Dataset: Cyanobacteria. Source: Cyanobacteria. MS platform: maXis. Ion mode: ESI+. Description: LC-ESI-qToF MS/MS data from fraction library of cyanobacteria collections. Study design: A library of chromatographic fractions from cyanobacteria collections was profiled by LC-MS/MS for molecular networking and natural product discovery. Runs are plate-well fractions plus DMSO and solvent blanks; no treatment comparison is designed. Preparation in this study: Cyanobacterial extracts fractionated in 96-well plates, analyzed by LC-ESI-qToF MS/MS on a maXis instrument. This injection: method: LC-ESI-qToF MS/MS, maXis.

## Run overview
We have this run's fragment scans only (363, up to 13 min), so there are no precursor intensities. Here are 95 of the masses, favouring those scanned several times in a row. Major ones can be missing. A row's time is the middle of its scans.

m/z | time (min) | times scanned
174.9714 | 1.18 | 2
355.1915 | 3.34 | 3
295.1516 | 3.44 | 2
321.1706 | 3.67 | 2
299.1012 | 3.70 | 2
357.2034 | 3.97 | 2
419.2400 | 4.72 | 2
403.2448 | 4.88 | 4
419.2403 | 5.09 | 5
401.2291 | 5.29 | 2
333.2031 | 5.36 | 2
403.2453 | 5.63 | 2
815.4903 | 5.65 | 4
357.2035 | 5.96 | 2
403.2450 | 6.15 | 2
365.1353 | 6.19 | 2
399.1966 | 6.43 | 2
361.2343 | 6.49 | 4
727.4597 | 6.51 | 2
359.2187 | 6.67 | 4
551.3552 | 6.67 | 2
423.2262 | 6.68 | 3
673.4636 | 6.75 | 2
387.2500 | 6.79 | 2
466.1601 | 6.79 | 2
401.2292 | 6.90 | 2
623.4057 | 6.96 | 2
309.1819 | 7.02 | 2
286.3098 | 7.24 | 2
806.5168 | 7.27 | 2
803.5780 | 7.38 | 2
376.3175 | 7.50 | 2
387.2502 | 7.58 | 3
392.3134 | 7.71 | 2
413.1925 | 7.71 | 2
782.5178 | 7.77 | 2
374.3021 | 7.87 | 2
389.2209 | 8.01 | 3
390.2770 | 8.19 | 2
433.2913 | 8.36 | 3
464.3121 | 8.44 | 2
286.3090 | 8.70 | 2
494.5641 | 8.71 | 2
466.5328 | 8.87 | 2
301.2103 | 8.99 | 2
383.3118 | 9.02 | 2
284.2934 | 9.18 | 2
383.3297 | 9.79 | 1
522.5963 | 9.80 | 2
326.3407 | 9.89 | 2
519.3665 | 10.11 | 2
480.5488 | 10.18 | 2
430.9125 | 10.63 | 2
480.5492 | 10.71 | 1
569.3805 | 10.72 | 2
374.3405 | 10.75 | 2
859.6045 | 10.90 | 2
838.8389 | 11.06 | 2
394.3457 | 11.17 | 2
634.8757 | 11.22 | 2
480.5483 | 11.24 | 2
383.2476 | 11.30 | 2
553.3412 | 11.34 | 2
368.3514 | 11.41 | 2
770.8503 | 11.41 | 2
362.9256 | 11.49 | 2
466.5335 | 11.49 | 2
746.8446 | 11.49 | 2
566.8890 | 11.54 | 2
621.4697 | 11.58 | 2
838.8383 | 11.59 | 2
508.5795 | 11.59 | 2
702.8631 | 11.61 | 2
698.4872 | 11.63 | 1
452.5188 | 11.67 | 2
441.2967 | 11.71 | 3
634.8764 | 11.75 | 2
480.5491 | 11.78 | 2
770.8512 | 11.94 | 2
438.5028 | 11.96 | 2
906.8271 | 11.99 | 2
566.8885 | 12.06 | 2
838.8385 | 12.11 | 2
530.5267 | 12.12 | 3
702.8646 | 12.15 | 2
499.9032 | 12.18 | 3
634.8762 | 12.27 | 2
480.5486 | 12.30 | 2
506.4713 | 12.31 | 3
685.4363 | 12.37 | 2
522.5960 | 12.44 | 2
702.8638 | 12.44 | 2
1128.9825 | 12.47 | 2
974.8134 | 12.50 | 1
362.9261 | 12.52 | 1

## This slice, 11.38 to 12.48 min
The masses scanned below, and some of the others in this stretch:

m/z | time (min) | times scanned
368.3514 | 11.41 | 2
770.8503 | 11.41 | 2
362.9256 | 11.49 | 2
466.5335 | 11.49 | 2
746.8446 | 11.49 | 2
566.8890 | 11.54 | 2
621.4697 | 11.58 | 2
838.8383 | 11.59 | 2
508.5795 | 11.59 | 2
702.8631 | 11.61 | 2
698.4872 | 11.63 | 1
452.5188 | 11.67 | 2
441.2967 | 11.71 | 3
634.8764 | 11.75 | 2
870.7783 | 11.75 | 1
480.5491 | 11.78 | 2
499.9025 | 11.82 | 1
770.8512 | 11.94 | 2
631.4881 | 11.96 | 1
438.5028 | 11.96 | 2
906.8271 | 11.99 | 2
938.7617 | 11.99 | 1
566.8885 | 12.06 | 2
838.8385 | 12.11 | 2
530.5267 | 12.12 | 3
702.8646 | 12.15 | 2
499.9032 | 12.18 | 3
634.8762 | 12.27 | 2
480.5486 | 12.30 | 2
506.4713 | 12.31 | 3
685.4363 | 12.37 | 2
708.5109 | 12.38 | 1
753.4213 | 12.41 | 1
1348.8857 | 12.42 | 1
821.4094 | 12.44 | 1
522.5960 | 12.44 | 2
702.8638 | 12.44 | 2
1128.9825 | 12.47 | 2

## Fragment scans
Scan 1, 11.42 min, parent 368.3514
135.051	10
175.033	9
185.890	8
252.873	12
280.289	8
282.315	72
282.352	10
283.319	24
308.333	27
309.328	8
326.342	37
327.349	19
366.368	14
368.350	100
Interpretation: Tentative composition C23H46NO2+.
Annotated peaks:
  282.315: C19H40N+ (loss of C4H6O2)
  308.333: C21H42N+ (loss of C2H4O2)
  326.342: C21H44NO+ (loss of C2H2O)
  368.350: precursor

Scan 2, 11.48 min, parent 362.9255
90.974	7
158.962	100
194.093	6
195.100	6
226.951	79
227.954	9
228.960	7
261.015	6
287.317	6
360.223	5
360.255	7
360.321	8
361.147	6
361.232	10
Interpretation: Reads as salt cluster ion.

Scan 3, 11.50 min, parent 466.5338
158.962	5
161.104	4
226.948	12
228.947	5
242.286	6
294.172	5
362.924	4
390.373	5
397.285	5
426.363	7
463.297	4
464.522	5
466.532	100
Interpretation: Tentative composition C32H68N+. May be an in-source fragment.

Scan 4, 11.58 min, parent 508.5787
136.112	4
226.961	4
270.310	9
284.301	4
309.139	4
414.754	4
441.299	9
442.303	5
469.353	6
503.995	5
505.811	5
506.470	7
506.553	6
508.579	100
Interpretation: Tentative composition C35H74N+. A better scan would help confirm this.

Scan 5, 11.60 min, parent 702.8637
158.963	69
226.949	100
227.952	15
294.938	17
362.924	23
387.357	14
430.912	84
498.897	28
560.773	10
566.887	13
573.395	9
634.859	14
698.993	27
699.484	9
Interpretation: Reads as salt cluster ion.

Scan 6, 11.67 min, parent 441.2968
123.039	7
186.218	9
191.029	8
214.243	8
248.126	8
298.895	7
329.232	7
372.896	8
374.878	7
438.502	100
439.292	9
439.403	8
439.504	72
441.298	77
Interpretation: Tentative composition C26H42NaO4+. Some main peaks are unassigned, so the spectrum may be mixed.

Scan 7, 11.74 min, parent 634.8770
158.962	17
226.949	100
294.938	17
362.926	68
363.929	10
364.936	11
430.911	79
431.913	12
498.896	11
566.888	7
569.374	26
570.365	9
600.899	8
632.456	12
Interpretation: Reads as salt cluster ion.

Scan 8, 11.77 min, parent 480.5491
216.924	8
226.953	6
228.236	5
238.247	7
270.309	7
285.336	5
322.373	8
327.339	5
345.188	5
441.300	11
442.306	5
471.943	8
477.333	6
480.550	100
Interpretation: Tentative composition C33H70N+. A better scan would help confirm this.

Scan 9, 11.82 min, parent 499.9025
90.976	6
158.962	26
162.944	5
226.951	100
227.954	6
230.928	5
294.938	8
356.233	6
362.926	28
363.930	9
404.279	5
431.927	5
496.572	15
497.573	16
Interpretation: Reads as inorganic or metal-containing ion.

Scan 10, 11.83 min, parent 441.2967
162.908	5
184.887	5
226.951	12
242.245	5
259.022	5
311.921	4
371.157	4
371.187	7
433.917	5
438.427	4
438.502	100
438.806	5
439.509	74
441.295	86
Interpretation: Tentative composition C26H42NaO4+. A better scan would help confirm this. Some main peaks are unassigned, so the spectrum may be mixed.

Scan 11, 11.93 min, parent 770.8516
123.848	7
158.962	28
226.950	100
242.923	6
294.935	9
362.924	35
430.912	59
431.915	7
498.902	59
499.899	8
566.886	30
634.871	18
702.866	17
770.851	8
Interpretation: Reads as salt cluster ion.

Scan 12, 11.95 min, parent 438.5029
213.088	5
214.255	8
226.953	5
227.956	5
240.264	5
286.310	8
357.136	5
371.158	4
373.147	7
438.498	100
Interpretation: Tentative composition C30H64N+. A better scan would help confirm this.

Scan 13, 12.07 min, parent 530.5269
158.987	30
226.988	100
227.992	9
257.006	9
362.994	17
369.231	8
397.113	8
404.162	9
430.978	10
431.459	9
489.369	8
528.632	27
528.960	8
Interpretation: Tentative composition C34H69NNaO+. Another ion of the same compound would help confirm this. Some main peaks are unassigned, so the spectrum may be mixed.

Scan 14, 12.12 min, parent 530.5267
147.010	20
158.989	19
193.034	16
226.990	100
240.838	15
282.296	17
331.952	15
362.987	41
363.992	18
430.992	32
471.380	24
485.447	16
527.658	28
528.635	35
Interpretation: Tentative composition C34H69NNaO+. Another ion of the same compound would help confirm this.

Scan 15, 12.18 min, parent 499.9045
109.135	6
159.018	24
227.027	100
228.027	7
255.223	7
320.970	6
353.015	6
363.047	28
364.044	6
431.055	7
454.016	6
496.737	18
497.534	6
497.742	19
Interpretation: Reads as inorganic or metal-containing ion. A better scan would help confirm this.

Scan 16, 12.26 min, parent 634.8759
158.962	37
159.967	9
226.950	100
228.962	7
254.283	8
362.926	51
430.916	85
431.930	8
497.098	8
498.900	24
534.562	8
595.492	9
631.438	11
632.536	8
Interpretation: Reads as salt cluster ion.

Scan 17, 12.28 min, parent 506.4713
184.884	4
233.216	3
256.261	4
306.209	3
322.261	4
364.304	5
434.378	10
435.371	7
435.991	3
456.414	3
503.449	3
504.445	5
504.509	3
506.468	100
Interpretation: Tentative composition C36H60N+.

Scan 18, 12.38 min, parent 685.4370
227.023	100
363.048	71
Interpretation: Tentative composition C42H63NaO4P+. Another ion of the same compound would help confirm this.

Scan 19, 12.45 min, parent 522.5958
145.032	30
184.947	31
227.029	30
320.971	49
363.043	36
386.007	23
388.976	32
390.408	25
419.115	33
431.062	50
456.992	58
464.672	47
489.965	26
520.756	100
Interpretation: Tentative composition C36H76N+. A better scan would help confirm this.

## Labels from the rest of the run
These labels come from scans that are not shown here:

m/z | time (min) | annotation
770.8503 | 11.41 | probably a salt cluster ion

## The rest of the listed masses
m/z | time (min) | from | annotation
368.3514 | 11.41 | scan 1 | tentatively C23H46NO2+
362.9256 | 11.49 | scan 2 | probably a salt cluster ion
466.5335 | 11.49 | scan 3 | tentatively C32H68N+
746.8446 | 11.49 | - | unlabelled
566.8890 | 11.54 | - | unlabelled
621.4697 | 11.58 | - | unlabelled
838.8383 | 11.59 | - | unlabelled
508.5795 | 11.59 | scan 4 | tentatively C35H74N+
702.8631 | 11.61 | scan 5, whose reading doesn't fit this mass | unlabelled
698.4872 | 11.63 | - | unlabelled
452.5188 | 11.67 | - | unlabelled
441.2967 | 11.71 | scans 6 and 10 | tentatively C26H42NaO4+ (the spectrum may be mixed)
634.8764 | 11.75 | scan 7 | probably a salt cluster ion
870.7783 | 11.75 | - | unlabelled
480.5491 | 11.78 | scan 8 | tentatively C33H70N+
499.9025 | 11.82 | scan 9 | probably an inorganic or metal-containing ion
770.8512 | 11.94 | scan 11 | probably a salt cluster ion
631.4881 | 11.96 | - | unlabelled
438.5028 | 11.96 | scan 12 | tentatively C30H64N+
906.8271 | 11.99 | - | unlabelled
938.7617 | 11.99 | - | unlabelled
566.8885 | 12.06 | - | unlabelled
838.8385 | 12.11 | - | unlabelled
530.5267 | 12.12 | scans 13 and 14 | tentatively C34H69NNaO+ (the spectrum may be mixed)
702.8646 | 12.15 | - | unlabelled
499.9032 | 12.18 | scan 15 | probably an inorganic or metal-containing ion
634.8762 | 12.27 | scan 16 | probably a salt cluster ion
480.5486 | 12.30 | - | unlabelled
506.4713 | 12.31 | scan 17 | tentatively C36H60N+
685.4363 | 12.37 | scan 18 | tentatively C42H63NaO4P+
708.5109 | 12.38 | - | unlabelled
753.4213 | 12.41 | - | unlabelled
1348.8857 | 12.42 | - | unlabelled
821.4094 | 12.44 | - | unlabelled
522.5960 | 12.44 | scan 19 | tentatively C36H76N+
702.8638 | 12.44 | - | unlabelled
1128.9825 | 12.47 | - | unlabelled